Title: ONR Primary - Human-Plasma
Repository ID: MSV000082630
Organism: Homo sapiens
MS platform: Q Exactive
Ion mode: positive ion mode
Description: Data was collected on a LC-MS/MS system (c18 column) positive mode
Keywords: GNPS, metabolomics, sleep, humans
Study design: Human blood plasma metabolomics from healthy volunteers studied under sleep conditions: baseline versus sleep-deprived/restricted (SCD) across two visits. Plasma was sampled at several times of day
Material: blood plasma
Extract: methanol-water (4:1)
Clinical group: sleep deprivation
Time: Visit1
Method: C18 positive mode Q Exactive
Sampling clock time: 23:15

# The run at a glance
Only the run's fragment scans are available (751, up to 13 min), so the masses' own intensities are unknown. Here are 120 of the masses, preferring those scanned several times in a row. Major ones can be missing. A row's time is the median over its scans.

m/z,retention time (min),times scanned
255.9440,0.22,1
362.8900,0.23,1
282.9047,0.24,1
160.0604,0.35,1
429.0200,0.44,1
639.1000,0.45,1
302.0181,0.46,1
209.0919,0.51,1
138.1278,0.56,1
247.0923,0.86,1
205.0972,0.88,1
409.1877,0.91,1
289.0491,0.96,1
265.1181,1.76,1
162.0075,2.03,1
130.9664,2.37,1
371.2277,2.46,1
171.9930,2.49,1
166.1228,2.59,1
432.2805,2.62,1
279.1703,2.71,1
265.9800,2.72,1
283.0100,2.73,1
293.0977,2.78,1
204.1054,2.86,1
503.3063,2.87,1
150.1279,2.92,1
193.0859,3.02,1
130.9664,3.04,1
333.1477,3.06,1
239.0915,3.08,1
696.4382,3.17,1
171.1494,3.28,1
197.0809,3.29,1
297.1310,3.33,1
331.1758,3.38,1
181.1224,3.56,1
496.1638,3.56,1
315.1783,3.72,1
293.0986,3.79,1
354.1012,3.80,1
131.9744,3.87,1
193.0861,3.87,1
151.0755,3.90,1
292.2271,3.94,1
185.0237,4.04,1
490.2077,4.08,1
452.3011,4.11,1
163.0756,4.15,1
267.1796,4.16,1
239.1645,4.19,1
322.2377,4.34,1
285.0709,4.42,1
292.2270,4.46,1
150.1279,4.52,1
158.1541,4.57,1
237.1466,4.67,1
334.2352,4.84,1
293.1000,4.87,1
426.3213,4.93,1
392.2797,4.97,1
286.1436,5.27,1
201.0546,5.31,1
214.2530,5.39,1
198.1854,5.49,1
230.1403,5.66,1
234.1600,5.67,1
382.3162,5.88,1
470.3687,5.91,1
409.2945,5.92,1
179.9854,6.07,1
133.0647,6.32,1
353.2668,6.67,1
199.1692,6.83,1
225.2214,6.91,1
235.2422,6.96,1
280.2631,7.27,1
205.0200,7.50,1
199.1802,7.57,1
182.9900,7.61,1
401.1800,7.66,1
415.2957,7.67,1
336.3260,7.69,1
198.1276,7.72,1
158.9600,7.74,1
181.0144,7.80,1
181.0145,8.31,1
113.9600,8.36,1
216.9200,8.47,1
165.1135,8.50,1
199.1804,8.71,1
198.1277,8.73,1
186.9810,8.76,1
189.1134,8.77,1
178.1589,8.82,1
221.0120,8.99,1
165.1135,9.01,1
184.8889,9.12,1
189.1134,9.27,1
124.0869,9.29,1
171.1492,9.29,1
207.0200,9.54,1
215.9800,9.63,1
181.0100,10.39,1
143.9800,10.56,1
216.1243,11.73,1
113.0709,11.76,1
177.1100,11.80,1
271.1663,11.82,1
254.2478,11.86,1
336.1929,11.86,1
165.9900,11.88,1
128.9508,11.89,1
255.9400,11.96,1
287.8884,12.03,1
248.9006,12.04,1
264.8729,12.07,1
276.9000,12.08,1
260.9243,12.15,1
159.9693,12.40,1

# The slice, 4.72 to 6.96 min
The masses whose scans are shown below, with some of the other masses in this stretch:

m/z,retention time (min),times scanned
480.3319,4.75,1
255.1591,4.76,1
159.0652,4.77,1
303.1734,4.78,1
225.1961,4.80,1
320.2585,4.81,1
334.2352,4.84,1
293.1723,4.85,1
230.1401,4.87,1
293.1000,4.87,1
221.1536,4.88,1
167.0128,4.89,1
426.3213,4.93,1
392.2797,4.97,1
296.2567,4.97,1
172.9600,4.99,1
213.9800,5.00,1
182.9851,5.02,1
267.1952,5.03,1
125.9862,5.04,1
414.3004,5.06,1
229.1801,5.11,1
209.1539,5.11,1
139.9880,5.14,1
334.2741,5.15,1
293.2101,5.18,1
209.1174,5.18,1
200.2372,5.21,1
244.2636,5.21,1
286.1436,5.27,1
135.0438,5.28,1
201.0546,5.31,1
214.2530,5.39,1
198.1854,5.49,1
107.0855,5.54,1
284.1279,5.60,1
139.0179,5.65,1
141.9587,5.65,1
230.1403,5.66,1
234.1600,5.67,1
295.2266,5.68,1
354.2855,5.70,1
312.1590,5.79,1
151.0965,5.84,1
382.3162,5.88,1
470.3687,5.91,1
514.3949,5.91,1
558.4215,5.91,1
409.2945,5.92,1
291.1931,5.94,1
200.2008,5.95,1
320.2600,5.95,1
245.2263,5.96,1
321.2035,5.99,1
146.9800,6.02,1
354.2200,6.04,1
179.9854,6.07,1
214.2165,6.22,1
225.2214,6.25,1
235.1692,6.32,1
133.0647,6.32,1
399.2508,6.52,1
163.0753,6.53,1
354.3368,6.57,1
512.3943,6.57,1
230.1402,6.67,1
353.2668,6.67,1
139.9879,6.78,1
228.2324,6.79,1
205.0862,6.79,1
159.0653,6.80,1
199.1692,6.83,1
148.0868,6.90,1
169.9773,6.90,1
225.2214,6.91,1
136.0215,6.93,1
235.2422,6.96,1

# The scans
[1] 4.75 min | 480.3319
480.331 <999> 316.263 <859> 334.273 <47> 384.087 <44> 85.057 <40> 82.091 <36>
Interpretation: Tentative composition C27H46NO6+. (p = 0.83).
Peak formulas, by exact mass:
- 316.263 = C21H34NO+
- 334.273 = C21H36NO2+
- 480.331 = C27H46NO6+ precursor

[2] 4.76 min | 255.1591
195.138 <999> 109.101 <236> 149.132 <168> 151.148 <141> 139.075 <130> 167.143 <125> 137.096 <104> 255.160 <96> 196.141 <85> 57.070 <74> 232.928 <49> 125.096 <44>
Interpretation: Likely formula C14H22O4 ([M+H]+, ion C14H23O4+). (p = 0.89).
Peak formulas, by exact mass:
- 57.070 = C4H9+
- 109.101 = C8H13+
- 125.096 = C8H13O+
- 137.096 = C9H13O+
- 139.075 = C8H11O2+
- 149.132 = C11H17+
- 151.148 = C11H19+
- 167.143 = C11H19O+
- 195.138 = C12H19O2+
- 255.160 = C14H23O4+ precursor

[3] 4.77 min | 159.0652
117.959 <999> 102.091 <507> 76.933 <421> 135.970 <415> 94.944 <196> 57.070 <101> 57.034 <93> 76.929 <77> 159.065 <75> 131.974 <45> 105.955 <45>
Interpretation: Reads as inorganic or metal-containing ion. (p = 0.80)

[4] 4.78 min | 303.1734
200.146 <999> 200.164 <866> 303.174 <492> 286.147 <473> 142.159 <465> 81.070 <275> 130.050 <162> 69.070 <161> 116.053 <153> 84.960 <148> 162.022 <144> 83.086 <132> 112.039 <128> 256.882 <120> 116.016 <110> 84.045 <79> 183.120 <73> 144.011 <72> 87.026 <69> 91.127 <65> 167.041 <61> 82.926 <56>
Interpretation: Likely 2-[(2-octyl-1,3-thiazolidine-4-carbonyl)amino]acetic acid, CCCCCCCCC1NC(C(=O)NCC(=O)O)CS1 or a close isomer (C14H26N2O3S, [M+H]+). (p = 0.72). Likely class: Carboxylic acids and derivatives.
Peak formulas, by exact mass:
- 69.070 = C5H9+
- 81.070 = C6H9+
- 83.086 = C6H11+
- 84.045 = C4H6NO+
- 87.026 = C4H7S+
- 112.039 = C5H6NO2+
- 116.016 = C4H6NOS+
- 116.053 = C5H10NS+
- 130.050 = C5H8NO3+
- 142.159 = C9H20N+
- 144.011 = C5H6NO2S+
- 162.022 = C5H8NO3S+
- 183.120 = C11H19S+
- 200.146 = C11H22NS+
- 200.164 = C11H22NO2+
- 286.147 = C14H24NO3S+
- 303.174 = C14H27N2O3S+ precursor

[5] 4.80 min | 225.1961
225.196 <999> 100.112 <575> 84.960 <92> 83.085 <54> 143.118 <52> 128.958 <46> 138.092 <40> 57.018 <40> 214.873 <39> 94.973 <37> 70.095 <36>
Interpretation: Likely Dicyclohexylurea, O=C(NC1CCCCC1)NC1CCCCC1 (C13H24N2O, [M+H]+). A better scan would help confirm this. (p = 0.83).
Chance of each structure for C13H24N2O [M+H]+:
- Dicyclohexylurea, O=C(NC1CCCCC1)NC1CCCCC1: 0.83
- other: 0.17
Peak formulas, by exact mass:
- 83.085 = C6H11+ (*C1CCCCC1)
- 100.112 = C6H14N+ (*NC1CCCCC1)
- 138.092 = C8H12NO+
- 143.118 = C7H15N2O+ (*NC(=O)NC1CCCCC1)
- 225.196 = C13H25N2O+ precursor

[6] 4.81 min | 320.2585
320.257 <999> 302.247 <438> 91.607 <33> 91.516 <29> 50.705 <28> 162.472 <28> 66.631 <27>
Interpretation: The ion is C20H34NO2+. A better scan would help confirm this. (p = 0.97).
Chance of each structure for C20H33NO2 [M+H]+:
- CC(O)C1CCC2C3CCC4NC(=O)CCC4(C)C3CCC12C: 0.07
- CC12CCCC1C1CCC3CC(=O)NC(CO)CC3(C)C1CC2: 0.03
- other: 0.90
Peak formulas, by exact mass:
- 302.247 = C20H32NO+
- 320.257 = C20H34NO2+ precursor

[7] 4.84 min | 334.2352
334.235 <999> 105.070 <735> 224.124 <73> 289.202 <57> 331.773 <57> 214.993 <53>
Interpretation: Tentative composition C18H33NNaO3+. This ion alone may not settle the call. (p = 0.85).
Peak formulas, by exact mass:
- 105.070 = C8H9+
- 334.235 = C18H33NNaO3+ precursor

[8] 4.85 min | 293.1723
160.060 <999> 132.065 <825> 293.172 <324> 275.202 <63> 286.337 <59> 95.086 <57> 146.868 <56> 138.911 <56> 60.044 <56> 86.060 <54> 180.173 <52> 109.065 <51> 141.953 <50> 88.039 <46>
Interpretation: Fragments with one fitting formula: 132.065 C5H10NO3+, 109.065 C7H9O+, 95.086 C7H11+, 86.060 C4H8NO+, 60.044 C2H6NO+.

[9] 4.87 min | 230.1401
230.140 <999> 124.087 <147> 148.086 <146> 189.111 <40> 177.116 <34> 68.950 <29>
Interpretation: Tentative composition C12H16N5+. (p = 0.59).
Peak formulas, by exact mass:
- 124.087 = C6H10N3+
- 148.086 = C8H10N3+
- 230.140 = C12H16N5+ precursor

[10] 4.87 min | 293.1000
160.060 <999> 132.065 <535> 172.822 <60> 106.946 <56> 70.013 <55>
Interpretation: Fragments with one fitting formula: 160.060 C6H10NO4+, 132.065 C5H10NO3+.

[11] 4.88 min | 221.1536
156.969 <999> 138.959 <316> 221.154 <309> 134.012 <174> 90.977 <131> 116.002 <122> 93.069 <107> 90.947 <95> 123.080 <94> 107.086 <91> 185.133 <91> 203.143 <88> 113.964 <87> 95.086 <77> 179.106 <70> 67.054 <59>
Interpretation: Tentative composition C14H21O2+. Much of the strong signal is not assigned to this ion.

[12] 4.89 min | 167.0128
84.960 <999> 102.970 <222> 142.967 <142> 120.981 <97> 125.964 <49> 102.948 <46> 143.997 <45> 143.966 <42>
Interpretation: Reads as inorganic or metal-containing ion. (p = 0.80)

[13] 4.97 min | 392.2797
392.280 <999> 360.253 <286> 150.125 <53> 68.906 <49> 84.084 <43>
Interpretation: Tentative composition C23H38NO4+. (p = 0.88).
Chance of each structure for C23H37NO4 [M+H]+:
- CCN1CC2(C)CCC(OC)C34C5CC6C(OC)CC(O)(C(CC23)C14)C5C6O: 0.42
- CCN1CC2CCC(OC)C34C2CC(C)(C13)C1(O)CC(OC)C2CC4C1C2O: 0.12
- CCN1CC2(COC)CCCC34C5CC6C(OC)CC(O)(C(CC23)C14)C5C6O: 0.09
- other: 0.37
Peak formulas, by exact mass:
- 360.253 = C22H34NO3+
- 392.280 = C23H38NO4+ precursor

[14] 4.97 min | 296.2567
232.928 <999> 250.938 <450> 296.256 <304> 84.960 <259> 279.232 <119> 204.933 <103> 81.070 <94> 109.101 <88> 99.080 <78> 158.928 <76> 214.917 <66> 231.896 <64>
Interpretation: Reads as inorganic or metal-containing ion. (p = 0.80)

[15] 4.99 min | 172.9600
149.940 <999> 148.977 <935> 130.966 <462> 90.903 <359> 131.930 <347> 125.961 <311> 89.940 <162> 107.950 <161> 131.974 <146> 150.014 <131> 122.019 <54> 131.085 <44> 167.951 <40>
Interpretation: Reads as inorganic or metal-containing ion. (p = 0.80)

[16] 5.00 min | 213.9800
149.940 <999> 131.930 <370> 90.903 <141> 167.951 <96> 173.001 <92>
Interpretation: Reads as inorganic or metal-containing ion. (p = 0.80)

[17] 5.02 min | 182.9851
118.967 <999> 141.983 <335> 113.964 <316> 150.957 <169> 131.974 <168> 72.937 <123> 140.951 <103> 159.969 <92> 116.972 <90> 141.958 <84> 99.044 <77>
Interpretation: Reads as inorganic or metal-containing ion. (p = 0.80)

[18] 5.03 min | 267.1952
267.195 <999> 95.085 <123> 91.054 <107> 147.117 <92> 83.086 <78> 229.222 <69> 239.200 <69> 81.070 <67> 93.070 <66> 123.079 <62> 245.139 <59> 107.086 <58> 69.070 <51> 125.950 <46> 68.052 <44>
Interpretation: Tentative composition C16H27O3+. (p = 0.89).
Chance of each structure for C16H26O3 [M+H]+:
- CC(=O)OC12CCCC(C)(CCC3C1CC3(C)C)O2: 0.08
- CC(CO)C1CCC(C)C2CCC3(C)C=CC12OO3: 0.04
- other: 0.88
Peak formulas, by exact mass:
- 69.070 = C5H9+
- 81.070 = C6H9+
- 83.086 = C6H11+
- 91.054 = C7H7+
- 93.070 = C7H9+
- 95.085 = C7H11+
- 107.086 = C8H11+
- 147.117 = C11H15+
- 239.200 = C15H27O2+
- 267.195 = C16H27O3+ precursor

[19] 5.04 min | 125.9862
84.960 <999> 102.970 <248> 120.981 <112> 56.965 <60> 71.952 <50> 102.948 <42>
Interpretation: Probably not a sample metabolite as such: calcium adduct ion, CaC3H4NO2+. (p = 0.65)

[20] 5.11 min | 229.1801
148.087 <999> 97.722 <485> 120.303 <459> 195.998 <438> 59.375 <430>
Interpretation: The ion is C13H25O3+. A better scan would help confirm this.

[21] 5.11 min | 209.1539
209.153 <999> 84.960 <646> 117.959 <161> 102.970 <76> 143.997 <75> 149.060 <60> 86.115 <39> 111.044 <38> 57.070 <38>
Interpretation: Tentative composition C13H21O2+. A better scan would help confirm this.

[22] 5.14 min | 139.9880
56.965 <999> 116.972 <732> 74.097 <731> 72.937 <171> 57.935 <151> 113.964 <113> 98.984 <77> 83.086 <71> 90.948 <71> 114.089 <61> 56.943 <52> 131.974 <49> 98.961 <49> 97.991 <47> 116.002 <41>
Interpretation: Reads as inorganic or metal-containing ion. (p = 0.80)

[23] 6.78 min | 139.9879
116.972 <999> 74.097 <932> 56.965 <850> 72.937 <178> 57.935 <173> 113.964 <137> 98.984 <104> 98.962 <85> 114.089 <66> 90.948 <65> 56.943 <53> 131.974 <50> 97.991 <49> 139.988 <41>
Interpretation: Reads as inorganic or metal-containing ion. (p = 0.80)

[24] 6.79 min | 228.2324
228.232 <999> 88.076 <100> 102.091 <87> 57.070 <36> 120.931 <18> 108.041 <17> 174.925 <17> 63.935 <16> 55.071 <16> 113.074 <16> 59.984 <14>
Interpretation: [M+H]+ of C14H29NO; a weak lead is Tetradecanamide, CCCCCCCCCCCCCC(N)=O or something close to it. A better scan would help confirm this. (p = 0.69).
Peak formulas, by exact mass:
- 57.070 = C4H9+
- 88.076 = C4H10NO+
- 102.091 = C5H12NO+
- 228.232 = C14H30NO+ precursor

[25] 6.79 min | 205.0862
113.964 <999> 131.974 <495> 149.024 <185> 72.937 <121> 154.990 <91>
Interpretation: The ion is C12H13O3+. A better scan would help confirm this. Much of the strong signal is not assigned to this ion.

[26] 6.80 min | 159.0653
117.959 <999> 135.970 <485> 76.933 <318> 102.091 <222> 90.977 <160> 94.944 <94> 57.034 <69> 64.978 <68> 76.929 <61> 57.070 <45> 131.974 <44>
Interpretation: Reads as inorganic or metal-containing ion. (p = 0.80)

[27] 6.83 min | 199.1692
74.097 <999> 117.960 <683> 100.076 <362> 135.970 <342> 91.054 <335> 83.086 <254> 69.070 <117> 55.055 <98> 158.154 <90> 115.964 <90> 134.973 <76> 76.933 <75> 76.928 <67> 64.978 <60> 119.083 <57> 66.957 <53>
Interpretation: Likely formula C12H22O2 ([M+H]+, ion C12H23O2+). Much of the strong signal is not assigned to this ion.

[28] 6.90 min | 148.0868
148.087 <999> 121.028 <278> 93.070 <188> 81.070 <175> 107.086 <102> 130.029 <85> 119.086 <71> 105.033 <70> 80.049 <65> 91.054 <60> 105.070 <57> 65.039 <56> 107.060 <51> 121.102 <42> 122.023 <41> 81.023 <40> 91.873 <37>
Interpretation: Likely formula C8H9N3 ([M+H]+, ion C8H10N3+).

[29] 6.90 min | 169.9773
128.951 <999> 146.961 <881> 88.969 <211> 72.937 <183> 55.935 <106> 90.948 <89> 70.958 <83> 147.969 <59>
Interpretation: Reads as inorganic or metal-containing ion. (p = 0.80)

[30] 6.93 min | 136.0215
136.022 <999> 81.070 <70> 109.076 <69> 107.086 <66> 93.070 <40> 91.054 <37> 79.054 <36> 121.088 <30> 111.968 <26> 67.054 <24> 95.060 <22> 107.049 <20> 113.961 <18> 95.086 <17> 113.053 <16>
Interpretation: Tentative composition C7H6NS+.

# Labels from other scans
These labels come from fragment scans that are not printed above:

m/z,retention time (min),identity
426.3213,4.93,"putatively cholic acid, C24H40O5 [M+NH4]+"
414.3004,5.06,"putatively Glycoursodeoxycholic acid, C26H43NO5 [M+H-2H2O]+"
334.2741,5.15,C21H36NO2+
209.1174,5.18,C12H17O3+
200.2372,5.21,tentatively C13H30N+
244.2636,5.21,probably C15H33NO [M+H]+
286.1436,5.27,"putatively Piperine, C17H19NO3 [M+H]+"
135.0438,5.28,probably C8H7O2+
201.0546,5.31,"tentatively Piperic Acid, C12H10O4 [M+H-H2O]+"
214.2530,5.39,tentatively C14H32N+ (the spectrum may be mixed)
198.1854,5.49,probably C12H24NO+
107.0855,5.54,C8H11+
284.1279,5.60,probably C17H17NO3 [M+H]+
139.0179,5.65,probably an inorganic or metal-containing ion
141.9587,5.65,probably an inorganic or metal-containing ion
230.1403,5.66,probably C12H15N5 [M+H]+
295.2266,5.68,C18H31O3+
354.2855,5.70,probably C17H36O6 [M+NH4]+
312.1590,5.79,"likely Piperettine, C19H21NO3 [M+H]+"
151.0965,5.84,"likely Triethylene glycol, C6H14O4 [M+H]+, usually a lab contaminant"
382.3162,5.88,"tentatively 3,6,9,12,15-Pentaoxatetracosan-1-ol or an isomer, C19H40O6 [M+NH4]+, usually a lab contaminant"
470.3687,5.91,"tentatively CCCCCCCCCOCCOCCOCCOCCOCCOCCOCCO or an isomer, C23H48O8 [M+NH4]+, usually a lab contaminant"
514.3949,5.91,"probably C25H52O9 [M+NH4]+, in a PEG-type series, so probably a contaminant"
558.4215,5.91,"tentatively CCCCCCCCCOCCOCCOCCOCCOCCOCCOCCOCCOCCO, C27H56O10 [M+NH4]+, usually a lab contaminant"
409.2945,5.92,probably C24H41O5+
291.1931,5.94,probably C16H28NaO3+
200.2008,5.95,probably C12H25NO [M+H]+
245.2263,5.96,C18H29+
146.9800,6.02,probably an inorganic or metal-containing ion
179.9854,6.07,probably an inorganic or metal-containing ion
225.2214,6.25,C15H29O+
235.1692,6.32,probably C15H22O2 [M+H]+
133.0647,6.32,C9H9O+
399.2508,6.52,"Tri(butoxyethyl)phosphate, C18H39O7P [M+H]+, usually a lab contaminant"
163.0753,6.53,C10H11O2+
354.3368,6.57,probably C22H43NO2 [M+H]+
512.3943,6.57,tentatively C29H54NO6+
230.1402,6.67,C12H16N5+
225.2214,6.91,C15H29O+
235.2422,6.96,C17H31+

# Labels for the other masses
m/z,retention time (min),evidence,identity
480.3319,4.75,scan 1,tentatively C27H46NO6+
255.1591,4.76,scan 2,probably C14H22O4 [M+H]+
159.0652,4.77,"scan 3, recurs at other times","probably an inorganic or metal-containing ion (perhaps background, or a peak's tail)"
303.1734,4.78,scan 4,"likely 2-[(2-octyl-1,3-thiazolidine-4-carbonyl)amino]acetic acid or an isomer, C14H26N2O3S [M+H]+"
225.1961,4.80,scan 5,"likely Dicyclohexylurea, C13H24N2O [M+H]+, usually a lab contaminant"
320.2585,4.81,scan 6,probably C20H34NO2+
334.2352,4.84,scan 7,tentatively C18H33NNaO3+
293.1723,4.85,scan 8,unknown
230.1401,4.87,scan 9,tentatively C12H16N5+
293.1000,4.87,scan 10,unknown
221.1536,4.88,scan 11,tentatively C14H21O2+ (the spectrum may be mixed)
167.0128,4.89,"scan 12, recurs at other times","probably an inorganic or metal-containing ion (perhaps background, or a peak's tail)"
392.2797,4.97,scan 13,tentatively C23H38NO4+
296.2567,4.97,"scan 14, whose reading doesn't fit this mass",unknown
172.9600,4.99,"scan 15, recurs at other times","probably an inorganic or metal-containing ion (perhaps background, or a peak's tail)"
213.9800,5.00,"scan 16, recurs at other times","probably an inorganic or metal-containing ion (perhaps background, or a peak's tail)"
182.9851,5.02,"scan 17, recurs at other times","probably an inorganic or metal-containing ion (perhaps background, or a peak's tail)"
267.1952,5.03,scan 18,tentatively C16H27O3+
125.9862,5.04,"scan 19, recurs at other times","probably a calcium adduct ion (perhaps background, or a peak's tail)"
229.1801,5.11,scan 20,probably C13H25O3+
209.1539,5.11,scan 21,tentatively C13H21O2+
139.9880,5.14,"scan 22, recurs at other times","probably an inorganic or metal-containing ion (perhaps background, or a peak's tail)"
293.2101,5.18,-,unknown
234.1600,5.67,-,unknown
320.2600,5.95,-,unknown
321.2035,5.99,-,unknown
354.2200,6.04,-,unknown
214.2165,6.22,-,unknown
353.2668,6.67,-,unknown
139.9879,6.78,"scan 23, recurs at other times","probably an inorganic or metal-containing ion (perhaps background, or a peak's tail)"
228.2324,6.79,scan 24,"tentatively Tetradecanamide or an isomer, C14H29NO [M+H]+, usually a lab contaminant"
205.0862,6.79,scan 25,probably C12H13O3+ (the spectrum may be mixed)
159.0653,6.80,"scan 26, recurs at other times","probably an inorganic or metal-containing ion (perhaps background, or a peak's tail)"
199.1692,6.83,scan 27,probably C12H22O2 [M+H]+ (the spectrum may be mixed)
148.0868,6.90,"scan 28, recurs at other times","probably C8H9N3 [M+H]+ (perhaps background, or a peak's tail)"
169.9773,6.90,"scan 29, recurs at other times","probably an inorganic or metal-containing ion (perhaps background, or a peak's tail)"
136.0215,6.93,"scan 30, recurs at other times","tentatively C7H6NS+ (perhaps background, or a peak's tail)"